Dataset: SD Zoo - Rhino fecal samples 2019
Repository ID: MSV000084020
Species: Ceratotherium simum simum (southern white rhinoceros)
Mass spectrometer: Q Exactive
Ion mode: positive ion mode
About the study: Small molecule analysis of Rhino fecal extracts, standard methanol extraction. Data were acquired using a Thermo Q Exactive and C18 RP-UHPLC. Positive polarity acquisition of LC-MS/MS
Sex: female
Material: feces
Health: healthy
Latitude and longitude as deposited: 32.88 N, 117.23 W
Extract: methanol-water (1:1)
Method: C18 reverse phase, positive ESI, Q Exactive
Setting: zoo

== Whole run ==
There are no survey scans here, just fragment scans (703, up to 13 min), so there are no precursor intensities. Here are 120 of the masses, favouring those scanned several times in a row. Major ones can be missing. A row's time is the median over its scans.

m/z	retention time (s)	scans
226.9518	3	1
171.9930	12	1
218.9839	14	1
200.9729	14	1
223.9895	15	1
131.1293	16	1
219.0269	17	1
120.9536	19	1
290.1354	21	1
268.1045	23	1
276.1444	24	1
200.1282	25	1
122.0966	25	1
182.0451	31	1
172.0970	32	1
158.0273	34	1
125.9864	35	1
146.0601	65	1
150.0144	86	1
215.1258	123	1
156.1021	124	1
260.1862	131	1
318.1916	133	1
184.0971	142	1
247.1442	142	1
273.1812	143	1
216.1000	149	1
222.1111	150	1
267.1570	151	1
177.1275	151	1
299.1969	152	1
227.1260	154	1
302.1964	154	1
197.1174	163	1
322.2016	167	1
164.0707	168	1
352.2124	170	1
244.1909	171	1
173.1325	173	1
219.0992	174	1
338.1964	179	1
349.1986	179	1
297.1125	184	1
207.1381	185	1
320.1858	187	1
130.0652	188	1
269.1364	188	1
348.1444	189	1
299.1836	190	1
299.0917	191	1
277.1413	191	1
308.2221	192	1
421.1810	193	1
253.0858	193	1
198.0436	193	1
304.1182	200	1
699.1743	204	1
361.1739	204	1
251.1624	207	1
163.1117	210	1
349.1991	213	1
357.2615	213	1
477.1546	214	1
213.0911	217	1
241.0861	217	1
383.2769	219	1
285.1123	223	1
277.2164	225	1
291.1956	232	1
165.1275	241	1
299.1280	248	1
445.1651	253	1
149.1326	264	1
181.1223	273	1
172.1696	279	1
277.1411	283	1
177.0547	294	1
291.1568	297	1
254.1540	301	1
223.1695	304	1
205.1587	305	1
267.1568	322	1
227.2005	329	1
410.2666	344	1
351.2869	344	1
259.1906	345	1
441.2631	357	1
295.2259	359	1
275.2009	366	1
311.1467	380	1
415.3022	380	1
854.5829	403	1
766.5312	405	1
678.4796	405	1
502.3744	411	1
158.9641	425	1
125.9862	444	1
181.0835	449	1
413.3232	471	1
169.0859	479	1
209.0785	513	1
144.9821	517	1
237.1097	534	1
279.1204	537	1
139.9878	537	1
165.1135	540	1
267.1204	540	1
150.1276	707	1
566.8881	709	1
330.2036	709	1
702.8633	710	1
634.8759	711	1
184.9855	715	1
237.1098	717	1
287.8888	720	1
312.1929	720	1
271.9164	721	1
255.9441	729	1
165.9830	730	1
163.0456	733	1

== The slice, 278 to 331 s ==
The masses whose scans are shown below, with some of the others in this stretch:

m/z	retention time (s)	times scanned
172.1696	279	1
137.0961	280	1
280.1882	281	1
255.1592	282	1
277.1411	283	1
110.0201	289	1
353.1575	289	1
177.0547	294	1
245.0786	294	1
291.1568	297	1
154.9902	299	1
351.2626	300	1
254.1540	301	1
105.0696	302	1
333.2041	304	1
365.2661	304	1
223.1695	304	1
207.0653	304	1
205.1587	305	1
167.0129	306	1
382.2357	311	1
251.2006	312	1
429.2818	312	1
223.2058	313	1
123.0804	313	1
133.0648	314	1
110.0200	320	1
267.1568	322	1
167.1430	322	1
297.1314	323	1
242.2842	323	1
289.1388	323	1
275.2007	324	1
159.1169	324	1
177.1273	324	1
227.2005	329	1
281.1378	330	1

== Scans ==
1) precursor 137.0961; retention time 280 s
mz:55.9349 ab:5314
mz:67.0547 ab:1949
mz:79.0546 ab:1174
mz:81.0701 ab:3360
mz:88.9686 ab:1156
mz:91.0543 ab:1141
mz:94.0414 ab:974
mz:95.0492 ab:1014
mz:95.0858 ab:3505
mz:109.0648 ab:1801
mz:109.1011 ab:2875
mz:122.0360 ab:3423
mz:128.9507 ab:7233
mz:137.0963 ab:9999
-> The ion is C9H13O+. Confidence 1.00.
Peaks:
- 67.0547: C5H7+
- 79.0546: C6H7+
- 81.0701: C6H9+
- 91.0543: C7H7+
- 94.0414: C6H6O+•
- 95.0492: C6H7O+
- 95.0858: C7H11+
- 109.0648: C7H9O+
- 109.1011: C8H13+
- 137.0963: precursor

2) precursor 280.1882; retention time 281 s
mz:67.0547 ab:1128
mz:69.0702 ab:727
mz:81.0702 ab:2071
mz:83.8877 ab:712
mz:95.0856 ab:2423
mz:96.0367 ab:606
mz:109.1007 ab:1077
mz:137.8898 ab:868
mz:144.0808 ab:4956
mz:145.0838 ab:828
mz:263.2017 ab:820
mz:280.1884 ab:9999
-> Fragments with one fitting formula: 95.0856 C7H11+, 81.0702 C6H9+, 69.0702 C5H9+, 67.0547 C5H7+. No confident formula. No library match.

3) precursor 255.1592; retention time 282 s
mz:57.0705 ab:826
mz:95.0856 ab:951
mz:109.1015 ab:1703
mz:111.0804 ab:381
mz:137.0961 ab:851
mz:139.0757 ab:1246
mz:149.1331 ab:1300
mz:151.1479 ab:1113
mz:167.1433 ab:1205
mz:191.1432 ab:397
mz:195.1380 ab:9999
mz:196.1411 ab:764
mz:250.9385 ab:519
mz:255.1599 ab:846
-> Likely formula C14H22O4 ([M+H]+, ion C14H23O4+). Confidence 0.90.
Peaks:
- 57.0705: C4H9+
- 95.0856: C7H11+
- 109.1015: C8H13+
- 137.0961: C9H13O+
- 139.0757: C8H11O2+
- 149.1331: C11H17+
- 151.1479: C11H19+
- 167.1433: C11H19O+
- 195.1380: C12H19O2+
- 255.1599: precursor

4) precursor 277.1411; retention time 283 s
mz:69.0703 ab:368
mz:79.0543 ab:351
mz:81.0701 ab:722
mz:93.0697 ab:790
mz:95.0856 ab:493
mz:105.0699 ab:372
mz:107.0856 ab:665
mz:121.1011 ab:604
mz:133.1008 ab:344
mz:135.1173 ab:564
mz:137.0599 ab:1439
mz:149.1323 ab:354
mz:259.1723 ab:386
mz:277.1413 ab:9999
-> Comes out with scan 3, and the two masses fit one molecule, C14H22O4, as [M+H]+ there and [M+Na]+ here. So this ion is probably C14H22NaO4+.
Peaks:
- 69.0703: C5H9+
- 79.0543: C6H7+
- 81.0701: C6H9+
- 93.0697: C7H9+
- 95.0856: C7H11+
- 105.0699: C8H9+
- 107.0856: C8H11+
- 121.1011: C9H13+
- 133.1008: C10H13+
- 135.1173: C10H15+
- 137.0599: C8H9O2+
- 149.1323: C11H17+
- 277.1413: precursor

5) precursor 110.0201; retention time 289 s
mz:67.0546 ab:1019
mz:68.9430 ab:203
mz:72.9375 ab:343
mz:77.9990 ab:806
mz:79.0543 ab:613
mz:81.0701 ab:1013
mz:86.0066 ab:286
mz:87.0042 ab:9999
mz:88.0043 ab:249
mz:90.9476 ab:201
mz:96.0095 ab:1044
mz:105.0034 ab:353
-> No confident formula. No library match.

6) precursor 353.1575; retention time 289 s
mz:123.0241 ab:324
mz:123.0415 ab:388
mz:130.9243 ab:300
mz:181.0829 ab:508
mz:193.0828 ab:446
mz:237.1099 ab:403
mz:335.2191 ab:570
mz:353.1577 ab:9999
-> Tentative composition C16H26NaO7+. A better scan would help confirm this. Confidence 0.81.
Peaks:
- 123.0415: C5H8NaO2+
- 181.0829: C8H14NaO3+
- 193.0828: C9H14NaO3+
- 237.1099: C11H18NaO4+
- 353.1577: precursor
Ranked candidates for C16H26O7 [M+Na]+:
- 4-decyl-3-hydroxy-5-oxooxolane-2,3-dicarboxylic acid, CCCCCCCCCCC1C(=O)OC(C(=O)O)C1(O)C(=O)O, p=0.10
- not listed, p=0.90

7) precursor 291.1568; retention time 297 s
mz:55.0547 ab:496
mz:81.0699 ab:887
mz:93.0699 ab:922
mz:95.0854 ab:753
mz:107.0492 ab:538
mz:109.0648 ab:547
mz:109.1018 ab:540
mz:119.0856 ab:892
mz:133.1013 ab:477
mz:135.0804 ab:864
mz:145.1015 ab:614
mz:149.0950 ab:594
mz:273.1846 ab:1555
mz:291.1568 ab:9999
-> Likely formula C15H24O4 ([M+Na]+, ion C15H24NaO4+). Confidence 0.72.
Peaks:
- 55.0547: C4H7+
- 81.0699: C6H9+
- 93.0699: C7H9+
- 95.0854: C7H11+
- 107.0492: C7H7O+
- 109.0648: C7H9O+
- 109.1018: C8H13+
- 119.0856: C9H11+
- 133.1013: C10H13+
- 135.0804: C9H11O+
- 145.1015: C11H13+
- 291.1568: precursor

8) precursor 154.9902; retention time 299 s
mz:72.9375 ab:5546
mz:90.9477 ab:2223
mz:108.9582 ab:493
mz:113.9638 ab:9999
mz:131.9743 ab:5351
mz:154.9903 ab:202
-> Likely inorganic or metal-containing ion. Confidence 0.80.

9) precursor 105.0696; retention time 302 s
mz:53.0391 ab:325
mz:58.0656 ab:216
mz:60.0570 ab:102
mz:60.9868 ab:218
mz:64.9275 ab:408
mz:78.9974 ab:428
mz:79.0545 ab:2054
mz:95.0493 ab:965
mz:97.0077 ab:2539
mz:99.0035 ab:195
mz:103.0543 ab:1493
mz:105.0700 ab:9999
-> The ion is C8H9+.

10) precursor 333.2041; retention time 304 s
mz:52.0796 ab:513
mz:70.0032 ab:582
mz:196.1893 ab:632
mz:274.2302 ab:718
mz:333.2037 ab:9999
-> Tentative composition C18H30NaO4+. A better scan would help confirm this.

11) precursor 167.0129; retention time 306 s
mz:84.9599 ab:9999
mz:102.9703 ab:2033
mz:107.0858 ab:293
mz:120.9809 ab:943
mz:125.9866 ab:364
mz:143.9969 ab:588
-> Likely inorganic or metal-containing ion. Confidence 0.80.

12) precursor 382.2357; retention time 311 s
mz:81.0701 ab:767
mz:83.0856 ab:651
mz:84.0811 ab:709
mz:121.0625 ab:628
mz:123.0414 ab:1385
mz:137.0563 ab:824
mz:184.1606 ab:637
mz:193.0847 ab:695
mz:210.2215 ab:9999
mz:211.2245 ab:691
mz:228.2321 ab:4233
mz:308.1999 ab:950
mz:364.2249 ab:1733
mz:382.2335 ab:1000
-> Tentative composition C17H37NO6P+. Confidence 0.66.
Peaks:
- 81.0701: C6H9+
- 83.0856: C6H11+
- 84.0811: C5H10N+
- 210.2215: C14H28N+
- 228.2321: C14H30NO+
- 364.2249: C17H35NO5P+
- 382.2335: precursor

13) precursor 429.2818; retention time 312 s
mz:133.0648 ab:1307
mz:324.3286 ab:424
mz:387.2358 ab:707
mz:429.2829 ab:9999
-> Tentative composition C21H42NaO7+. This ion alone may not settle the call. Confidence 0.62.
Peaks:
- 133.0648: C9H9O+
- 387.2358: C18H36NaO7+
- 429.2829: precursor

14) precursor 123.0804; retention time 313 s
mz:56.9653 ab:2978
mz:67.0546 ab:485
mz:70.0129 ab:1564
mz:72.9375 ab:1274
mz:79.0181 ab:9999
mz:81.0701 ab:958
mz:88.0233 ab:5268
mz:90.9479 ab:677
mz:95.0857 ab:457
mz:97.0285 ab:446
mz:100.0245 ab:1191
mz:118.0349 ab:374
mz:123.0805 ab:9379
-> Likely formula C8H10O ([M+H]+, ion C8H11O+).

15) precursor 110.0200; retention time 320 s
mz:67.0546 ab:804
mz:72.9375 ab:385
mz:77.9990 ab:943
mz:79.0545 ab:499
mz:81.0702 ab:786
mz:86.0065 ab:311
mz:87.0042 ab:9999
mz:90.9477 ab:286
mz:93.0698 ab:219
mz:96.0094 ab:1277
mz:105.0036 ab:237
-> No confident formula. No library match.

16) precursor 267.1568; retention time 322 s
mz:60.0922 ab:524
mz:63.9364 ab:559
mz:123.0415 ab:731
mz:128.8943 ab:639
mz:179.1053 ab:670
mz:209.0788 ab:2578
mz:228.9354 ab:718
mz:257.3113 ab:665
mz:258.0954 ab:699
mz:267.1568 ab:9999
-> Tentative composition C13H24NaO4+. A better scan would help confirm this. Confidence 0.86.
Peaks:
- 123.0415: C5H8NaO2+
- 179.1053: C9H16NaO2+
- 209.0788: C9H14NaO4+
- 267.1568: precursor
Ranked candidates for C13H24O4 [M+Na]+:
- 5-(2-methylpropanoyloxy)pentyl 2-methylpropanoate, CC(C)C(=O)OCCCCCOC(=O)C(C)C, p=0.10
- CC(C)C(=O)OCC(C)(C)COC(=O)C(C)C, p=0.05
- (3-butanoyloxy-2,2-dimethylpropyl) butanoate, CCCC(=O)OCC(C)(C)COC(=O)CCC, p=0.03
- not listed, p=0.82

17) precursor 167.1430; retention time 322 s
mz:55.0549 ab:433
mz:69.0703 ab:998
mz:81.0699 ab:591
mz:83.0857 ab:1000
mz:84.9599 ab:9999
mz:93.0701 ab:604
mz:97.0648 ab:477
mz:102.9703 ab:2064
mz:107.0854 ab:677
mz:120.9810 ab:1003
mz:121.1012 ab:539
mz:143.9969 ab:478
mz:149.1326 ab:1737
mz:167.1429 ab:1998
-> The ion is C11H19O+. Much of the strong signal is not assigned to this ion.

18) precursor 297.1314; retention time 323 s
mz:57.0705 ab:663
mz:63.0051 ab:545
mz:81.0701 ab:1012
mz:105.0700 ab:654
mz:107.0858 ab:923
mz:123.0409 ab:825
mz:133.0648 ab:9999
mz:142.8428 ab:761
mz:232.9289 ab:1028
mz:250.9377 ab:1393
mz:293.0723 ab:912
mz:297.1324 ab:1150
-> Fragments with one fitting formula: 107.0858 C8H11+, 105.0700 C8H9+, 81.0701 C6H9+. Tentative formulas, best first: C19H21OS+ 0.23. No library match.

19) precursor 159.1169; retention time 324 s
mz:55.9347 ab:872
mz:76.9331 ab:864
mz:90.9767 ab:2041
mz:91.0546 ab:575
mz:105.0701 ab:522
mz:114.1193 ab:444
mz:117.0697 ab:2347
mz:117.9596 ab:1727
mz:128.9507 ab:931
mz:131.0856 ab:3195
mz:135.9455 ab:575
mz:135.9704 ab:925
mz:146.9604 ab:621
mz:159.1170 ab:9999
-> Tentative composition C12H15+.

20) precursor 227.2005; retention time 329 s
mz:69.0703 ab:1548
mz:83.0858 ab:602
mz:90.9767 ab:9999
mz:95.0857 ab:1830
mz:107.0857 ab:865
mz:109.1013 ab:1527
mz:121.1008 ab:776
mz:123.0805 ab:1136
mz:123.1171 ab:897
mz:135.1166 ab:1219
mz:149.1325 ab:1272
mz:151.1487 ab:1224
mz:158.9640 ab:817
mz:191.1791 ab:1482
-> Likely formula C14H26O2 ([M+H]+, ion C14H27O2+). Much of the strong signal is not assigned to this ion.

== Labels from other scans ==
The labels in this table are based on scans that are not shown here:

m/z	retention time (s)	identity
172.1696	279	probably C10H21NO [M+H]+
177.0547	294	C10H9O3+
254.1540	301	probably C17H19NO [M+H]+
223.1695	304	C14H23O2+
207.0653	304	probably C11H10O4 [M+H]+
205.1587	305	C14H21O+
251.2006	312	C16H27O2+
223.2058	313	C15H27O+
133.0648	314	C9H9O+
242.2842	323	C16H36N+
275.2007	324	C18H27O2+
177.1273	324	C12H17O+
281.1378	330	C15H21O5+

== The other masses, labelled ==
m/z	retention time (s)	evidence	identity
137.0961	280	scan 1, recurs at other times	C9H13O+ (perhaps background, or a peak's tail)
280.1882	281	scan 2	unknown
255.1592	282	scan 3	probably C14H22O4 [M+H]+
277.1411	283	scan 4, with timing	probably [M+Na]+ of the molecule that gives 255.1592 (C14H22O4)
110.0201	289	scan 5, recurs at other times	unknown (perhaps background, or a peak's tail)
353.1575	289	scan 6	tentatively C16H26NaO7+
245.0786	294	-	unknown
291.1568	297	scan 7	probably C15H24O4 [M+Na]+
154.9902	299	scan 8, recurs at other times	probably an inorganic or metal-containing ion (perhaps background, or a peak's tail)
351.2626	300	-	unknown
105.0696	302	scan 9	probably C8H9+
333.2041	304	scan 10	tentatively C18H30NaO4+
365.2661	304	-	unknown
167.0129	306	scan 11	probably an inorganic or metal-containing ion
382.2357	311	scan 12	tentatively C17H37NO6P+
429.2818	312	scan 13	tentatively C21H42NaO7+
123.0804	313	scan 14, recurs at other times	probably C8H10O [M+H]+ (perhaps background, or a peak's tail)
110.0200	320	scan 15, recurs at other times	unknown (perhaps background, or a peak's tail)
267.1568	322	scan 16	tentatively C13H24NaO4+
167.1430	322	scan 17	probably C11H19O+ (the spectrum may be mixed)
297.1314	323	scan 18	unknown
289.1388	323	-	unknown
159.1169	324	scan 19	tentatively C12H15+
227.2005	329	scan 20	probably C14H26O2 [M+H]+ (the spectrum may be mixed)

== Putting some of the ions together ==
- At 282 s, 2 masses probably come from one molecule, C14H22O4: 255.1592 [M+H]+ and 277.1411 [M+Na]+.